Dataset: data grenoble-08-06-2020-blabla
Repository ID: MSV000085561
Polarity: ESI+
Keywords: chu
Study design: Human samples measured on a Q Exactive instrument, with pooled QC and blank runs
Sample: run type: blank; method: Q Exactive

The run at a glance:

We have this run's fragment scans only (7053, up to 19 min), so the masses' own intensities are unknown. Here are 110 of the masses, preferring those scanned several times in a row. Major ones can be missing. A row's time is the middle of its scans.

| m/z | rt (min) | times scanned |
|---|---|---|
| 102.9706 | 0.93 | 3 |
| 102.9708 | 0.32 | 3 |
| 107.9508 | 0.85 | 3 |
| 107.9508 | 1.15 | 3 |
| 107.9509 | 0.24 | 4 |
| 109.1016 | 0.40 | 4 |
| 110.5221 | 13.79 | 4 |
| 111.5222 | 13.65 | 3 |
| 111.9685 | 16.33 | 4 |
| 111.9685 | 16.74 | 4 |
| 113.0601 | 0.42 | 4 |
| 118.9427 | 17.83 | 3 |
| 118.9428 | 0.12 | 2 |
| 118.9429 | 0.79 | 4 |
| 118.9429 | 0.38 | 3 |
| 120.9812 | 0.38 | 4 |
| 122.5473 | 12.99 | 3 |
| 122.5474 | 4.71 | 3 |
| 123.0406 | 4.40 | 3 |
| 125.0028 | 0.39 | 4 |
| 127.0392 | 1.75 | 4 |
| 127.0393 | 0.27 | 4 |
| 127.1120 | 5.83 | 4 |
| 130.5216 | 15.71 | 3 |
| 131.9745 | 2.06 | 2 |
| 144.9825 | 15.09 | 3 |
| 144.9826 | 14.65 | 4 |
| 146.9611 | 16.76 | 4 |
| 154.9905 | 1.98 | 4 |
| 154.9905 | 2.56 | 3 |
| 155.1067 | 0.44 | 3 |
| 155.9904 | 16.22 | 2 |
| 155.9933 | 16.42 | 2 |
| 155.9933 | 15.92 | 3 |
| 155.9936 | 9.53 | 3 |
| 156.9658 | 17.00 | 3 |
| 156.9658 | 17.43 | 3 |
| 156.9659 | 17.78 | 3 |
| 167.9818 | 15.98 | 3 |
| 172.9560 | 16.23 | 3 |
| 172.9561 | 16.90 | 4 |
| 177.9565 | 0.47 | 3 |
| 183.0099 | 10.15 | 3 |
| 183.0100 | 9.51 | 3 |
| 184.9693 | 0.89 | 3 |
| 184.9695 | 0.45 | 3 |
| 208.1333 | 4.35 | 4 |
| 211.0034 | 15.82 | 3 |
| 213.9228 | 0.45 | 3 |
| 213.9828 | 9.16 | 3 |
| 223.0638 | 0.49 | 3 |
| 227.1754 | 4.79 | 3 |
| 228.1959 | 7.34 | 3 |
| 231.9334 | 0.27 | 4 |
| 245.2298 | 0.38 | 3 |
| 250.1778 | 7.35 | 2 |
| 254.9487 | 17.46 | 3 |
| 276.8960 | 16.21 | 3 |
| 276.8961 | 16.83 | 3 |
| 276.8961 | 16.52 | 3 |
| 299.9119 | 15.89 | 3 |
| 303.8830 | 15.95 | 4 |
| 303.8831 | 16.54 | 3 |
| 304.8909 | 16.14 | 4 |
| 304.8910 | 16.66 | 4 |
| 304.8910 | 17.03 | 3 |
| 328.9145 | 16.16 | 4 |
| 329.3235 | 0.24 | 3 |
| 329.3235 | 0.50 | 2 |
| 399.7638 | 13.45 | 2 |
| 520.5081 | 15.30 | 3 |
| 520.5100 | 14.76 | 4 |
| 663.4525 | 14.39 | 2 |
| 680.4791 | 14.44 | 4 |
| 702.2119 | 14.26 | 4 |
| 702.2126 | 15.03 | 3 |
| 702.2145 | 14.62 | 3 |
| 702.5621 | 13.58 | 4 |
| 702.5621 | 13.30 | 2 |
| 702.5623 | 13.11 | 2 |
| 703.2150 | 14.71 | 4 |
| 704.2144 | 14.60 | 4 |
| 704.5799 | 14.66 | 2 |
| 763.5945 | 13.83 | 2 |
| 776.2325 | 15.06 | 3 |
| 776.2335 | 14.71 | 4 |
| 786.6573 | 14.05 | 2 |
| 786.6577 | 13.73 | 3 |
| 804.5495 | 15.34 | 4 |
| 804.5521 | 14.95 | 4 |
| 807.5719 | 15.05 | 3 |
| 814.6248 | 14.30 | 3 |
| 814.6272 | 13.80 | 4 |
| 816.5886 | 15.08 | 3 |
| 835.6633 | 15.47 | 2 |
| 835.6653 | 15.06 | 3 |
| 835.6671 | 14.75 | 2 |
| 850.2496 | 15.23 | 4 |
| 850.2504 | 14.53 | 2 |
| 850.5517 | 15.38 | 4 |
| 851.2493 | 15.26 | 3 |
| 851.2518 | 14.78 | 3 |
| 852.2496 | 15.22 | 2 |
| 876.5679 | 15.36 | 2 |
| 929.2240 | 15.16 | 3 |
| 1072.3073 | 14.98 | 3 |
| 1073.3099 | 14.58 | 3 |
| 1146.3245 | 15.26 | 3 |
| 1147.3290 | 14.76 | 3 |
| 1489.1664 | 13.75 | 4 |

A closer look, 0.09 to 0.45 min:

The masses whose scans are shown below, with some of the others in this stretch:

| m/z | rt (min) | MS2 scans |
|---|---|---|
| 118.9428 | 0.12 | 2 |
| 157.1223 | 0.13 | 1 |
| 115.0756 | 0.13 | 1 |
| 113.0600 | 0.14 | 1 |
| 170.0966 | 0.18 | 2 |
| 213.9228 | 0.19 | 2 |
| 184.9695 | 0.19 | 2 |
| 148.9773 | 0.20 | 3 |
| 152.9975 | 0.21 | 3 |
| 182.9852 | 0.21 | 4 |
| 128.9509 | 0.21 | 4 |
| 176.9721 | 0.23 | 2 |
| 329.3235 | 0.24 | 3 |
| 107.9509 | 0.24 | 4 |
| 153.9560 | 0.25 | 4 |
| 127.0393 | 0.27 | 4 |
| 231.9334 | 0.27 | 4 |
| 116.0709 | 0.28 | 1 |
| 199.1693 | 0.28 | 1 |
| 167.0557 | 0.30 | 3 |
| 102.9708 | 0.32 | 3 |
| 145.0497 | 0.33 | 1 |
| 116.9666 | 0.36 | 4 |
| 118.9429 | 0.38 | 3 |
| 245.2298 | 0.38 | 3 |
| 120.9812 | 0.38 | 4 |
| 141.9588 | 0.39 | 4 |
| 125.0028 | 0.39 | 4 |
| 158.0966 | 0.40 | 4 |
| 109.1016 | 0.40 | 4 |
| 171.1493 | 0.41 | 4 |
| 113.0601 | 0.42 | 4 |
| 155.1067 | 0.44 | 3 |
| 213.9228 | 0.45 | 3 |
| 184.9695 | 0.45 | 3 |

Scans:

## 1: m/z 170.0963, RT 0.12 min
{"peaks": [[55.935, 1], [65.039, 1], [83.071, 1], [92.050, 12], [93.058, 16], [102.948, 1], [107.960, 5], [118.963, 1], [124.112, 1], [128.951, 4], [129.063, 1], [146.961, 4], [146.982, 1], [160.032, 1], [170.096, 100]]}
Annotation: Ion formula C12H12N+; adduct and structure open. Estimated probability 1.00. Class: Benzene and substituted derivatives.
Annotated peaks: 170.096 C12H12N+ precursor; 93.058 C6H7N+•; 92.050 C6H6N+ (loss of C6H6); 65.039 C5H5+

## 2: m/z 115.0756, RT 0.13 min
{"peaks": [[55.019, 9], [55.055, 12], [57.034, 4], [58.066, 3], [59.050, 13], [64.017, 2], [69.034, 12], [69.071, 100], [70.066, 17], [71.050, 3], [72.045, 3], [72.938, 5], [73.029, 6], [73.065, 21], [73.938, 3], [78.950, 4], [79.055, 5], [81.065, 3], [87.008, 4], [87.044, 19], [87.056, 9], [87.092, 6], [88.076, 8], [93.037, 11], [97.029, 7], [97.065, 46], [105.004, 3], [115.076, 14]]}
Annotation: Formula C6H10O2 ([M+H]+), rings plus double bonds: 2. No structure assigned.
Annotated peaks: 115.076 C6H11O2+ precursor; 97.065 C6H9O+ (loss of H2O); 87.044 C4H7O2+ (loss of C2H4); 79.055 C6H7+ (loss of 2 H2O); 73.065 C4H9O+ (loss of C2H2O); 73.029 C3H5O2+ (loss of C3H6); 69.071 C5H9+ (loss of CH2O2); 69.034 C4H5O+ (loss of C2H6O); 59.050 C3H7O+ (loss of C3H4O); 57.034 C3H5O+ (loss of C3H6O); 55.055 C4H7+ (loss of C2H4O2); 55.019 C3H3O+ (loss of C3H8O)

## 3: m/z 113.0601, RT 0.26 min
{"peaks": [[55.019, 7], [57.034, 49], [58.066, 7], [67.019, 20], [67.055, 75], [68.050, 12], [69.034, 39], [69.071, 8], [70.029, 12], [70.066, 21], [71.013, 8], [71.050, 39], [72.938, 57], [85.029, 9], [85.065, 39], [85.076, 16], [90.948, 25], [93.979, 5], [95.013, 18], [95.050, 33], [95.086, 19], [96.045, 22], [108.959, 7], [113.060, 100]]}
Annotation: The ion at 57.034 would be the monomer if this is a proton-bound dimer. Losses from the precursor: H2O to 95.050, CO to 85.065, C2H2O to 71.050, CH2O2 to 67.055. No formula scored well. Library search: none.

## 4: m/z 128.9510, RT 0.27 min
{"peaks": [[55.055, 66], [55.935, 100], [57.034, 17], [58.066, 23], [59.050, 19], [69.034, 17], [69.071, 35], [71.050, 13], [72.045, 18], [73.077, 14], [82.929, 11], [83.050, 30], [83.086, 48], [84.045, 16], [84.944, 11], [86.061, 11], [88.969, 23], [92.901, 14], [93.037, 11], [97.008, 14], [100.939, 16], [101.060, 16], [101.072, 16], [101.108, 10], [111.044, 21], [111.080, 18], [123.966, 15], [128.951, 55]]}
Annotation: No formula scored well. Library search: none.

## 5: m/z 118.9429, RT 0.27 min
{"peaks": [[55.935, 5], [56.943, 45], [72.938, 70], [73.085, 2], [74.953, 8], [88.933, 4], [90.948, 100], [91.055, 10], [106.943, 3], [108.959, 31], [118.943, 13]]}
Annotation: Likely inorganic or metal-containing ion. Estimated probability 0.80.

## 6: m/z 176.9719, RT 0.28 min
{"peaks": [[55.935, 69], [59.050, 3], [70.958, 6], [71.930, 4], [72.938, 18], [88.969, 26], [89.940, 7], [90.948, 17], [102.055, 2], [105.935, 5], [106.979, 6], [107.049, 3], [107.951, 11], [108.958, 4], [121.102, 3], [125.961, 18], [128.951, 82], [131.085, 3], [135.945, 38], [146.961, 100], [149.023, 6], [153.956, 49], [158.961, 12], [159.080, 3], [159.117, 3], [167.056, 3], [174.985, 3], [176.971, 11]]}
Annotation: Likely inorganic or metal-containing ion. Estimated probability 0.80.

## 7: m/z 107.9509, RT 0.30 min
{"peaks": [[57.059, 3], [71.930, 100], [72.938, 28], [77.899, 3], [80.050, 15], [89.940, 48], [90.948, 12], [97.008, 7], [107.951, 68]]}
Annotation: Likely inorganic or metal-containing ion. Estimated probability 0.80.

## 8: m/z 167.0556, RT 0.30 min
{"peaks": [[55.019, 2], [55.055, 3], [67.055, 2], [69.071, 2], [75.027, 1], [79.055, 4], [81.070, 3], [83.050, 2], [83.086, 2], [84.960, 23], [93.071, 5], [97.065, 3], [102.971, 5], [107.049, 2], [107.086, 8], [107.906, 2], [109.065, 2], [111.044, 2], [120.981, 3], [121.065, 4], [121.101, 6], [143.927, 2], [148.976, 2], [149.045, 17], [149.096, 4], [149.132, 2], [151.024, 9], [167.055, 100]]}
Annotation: Tentative composition C6H7N4O2+. The call may need more than this one scan.

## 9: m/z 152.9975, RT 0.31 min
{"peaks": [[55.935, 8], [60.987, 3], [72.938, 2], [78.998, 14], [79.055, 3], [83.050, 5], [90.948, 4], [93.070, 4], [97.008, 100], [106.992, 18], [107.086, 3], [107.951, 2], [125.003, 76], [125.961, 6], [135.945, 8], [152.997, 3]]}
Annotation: Likely metal adduct ion. Estimated probability 0.77.

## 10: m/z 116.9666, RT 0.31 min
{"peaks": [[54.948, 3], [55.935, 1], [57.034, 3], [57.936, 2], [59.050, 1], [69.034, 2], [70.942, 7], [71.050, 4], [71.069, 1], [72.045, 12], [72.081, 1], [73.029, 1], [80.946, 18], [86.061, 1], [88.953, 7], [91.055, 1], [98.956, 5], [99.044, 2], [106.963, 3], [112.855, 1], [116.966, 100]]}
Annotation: Losses from the precursor: H2O to 98.956, 2 H2O to 80.946. No formula scored well. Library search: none.

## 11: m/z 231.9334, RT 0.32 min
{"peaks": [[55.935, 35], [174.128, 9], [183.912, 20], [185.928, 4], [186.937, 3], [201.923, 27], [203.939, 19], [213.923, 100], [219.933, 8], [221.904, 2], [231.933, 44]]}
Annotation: Likely inorganic or metal-containing ion. Estimated probability 0.80.

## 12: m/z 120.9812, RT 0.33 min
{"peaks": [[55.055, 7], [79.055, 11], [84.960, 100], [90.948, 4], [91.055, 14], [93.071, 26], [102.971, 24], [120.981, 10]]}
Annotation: Likely inorganic or metal-containing ion. Estimated probability 0.80.

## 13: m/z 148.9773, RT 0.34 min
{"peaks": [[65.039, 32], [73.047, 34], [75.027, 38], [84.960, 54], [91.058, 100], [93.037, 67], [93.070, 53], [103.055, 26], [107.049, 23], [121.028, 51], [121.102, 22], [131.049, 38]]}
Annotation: No formula scored well. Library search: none.

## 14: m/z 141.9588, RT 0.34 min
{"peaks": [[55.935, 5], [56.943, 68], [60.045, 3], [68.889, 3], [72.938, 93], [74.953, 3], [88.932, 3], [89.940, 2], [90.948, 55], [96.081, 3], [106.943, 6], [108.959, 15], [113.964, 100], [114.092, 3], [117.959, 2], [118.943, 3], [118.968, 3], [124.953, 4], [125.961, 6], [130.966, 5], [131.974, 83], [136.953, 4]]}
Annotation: Likely inorganic or metal-containing ion. Estimated probability 0.80.

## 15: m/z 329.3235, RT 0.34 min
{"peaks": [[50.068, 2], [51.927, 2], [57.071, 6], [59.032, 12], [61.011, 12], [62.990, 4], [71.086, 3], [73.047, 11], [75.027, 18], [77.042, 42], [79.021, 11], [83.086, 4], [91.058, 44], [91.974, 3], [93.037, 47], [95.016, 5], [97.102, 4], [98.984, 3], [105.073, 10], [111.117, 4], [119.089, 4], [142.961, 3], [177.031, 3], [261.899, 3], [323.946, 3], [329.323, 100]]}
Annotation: No formula scored well. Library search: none.

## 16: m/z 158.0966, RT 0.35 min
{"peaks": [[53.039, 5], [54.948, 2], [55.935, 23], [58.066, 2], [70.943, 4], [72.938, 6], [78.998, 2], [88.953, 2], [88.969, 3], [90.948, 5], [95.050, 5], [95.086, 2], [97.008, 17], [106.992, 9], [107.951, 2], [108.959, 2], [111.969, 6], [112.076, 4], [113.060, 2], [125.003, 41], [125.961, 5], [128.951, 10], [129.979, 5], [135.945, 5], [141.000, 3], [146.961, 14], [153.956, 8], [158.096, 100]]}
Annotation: No formula scored well. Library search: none.

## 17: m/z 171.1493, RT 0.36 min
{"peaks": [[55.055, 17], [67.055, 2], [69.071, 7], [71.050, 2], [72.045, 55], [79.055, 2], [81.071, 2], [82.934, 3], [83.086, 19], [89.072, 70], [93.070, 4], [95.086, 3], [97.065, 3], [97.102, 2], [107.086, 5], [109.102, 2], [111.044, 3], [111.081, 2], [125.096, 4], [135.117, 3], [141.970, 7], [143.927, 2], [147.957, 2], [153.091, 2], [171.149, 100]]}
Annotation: C9H19N2O+; most likely C9H18N2O as [M+H]+. No structure assigned. Estimated probability 0.89.
Annotated peaks: 171.149 C9H19N2O+ precursor; 125.096 C8H13O+ (loss of CH6N2); 107.086 C8H11+; 97.065 C6H9O+ (loss of C3H10N2); 93.070 C7H9+; 89.072 C3H9N2O+ (loss of C6H10); 83.086 C6H11+ (loss of C3H8N2O); 72.045 C3H6NO+ (loss of C6H13N); 69.071 C5H9+; 55.055 C4H7+
Possible structures for C9H18N2O [M+H]+ (probability): 48% 3-Cyclohexyl-1,1-dimethylurea, CN(C)C(=O)NC1CCCCC1; 52% not listed

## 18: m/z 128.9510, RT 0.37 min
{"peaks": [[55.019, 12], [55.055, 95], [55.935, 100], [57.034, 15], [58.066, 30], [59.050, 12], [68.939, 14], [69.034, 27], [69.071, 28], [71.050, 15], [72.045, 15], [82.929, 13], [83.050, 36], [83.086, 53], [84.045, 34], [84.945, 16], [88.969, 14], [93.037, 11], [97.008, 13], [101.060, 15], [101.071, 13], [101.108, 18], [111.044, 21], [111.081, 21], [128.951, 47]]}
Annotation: No formula scored well. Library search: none.

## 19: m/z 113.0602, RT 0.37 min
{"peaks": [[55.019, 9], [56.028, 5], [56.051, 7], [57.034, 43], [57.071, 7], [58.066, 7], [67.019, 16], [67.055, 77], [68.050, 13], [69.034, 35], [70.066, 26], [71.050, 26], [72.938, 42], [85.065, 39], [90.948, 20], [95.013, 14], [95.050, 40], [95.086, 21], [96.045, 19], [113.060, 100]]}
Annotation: The ion at 57.034 would be the monomer if this is a proton-bound dimer. Losses from the precursor: H2O to 95.050, CO to 85.065, C2H2O to 71.050, CH2O2 to 67.055. No formula scored well. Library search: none.

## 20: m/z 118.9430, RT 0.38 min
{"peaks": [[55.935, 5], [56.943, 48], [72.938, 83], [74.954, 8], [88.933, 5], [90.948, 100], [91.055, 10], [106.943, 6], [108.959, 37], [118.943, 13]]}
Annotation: Likely inorganic or metal-containing ion. Estimated probability 0.80.

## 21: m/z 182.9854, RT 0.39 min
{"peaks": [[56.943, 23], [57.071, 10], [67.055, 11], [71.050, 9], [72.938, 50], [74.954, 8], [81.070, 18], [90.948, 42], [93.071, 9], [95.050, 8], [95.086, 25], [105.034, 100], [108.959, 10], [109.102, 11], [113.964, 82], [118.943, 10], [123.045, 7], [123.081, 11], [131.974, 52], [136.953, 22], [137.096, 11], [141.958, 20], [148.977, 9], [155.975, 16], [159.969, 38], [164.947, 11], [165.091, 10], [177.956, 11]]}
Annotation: Likely inorganic or metal-containing ion. Estimated probability 0.80.

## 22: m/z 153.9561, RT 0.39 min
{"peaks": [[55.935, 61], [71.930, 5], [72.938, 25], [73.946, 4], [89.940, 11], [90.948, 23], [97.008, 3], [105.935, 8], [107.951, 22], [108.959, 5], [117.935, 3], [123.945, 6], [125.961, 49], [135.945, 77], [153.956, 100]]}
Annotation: Likely inorganic or metal-containing ion. Estimated probability 0.80.

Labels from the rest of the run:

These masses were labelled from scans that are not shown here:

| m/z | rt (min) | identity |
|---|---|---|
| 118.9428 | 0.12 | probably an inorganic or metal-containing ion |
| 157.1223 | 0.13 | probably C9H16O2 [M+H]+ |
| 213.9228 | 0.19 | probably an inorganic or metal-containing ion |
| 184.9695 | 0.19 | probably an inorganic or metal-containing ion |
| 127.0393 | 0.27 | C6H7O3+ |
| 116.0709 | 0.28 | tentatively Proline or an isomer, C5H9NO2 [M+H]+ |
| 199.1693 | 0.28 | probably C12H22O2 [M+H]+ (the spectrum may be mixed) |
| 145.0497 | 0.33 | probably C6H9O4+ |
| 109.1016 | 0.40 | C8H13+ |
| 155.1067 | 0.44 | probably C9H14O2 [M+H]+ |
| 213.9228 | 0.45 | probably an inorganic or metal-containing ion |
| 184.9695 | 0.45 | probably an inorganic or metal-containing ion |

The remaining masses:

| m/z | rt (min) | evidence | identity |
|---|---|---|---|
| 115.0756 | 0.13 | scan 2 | probably C6H10O2 [M+H]+ |
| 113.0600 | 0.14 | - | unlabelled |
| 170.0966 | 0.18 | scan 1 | C12H12N+ |
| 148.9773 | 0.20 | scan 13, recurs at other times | unlabelled (perhaps background, or a peak's tail) |
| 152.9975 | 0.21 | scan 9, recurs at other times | probably a metal adduct ion (perhaps background, or a peak's tail) |
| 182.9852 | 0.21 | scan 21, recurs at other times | probably an inorganic or metal-containing ion (perhaps background, or a peak's tail) |
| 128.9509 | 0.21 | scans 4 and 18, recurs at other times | unlabelled (perhaps background, or a peak's tail) |
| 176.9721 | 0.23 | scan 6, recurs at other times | probably an inorganic or metal-containing ion (perhaps background, or a peak's tail) |
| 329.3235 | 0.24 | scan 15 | unlabelled |
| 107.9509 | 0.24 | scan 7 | probably an inorganic or metal-containing ion |
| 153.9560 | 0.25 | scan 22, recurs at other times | probably an inorganic or metal-containing ion (perhaps background, or a peak's tail) |
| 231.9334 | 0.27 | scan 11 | probably an inorganic or metal-containing ion |
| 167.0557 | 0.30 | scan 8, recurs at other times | tentatively C6H7N4O2+ (perhaps background, or a peak's tail) |
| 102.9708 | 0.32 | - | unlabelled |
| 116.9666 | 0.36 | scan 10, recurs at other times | unlabelled (perhaps background, or a peak's tail) |
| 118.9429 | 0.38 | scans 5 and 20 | probably an inorganic or metal-containing ion |
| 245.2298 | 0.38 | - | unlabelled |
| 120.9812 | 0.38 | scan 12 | probably an inorganic or metal-containing ion |
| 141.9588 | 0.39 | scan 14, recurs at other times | probably an inorganic or metal-containing ion (perhaps background, or a peak's tail) |
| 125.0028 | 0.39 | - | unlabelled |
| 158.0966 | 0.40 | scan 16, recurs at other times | unlabelled (perhaps background, or a peak's tail) |
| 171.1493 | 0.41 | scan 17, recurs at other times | probably C9H18N2O [M+H]+ (perhaps background, or a peak's tail) |
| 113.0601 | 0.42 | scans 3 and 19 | unlabelled |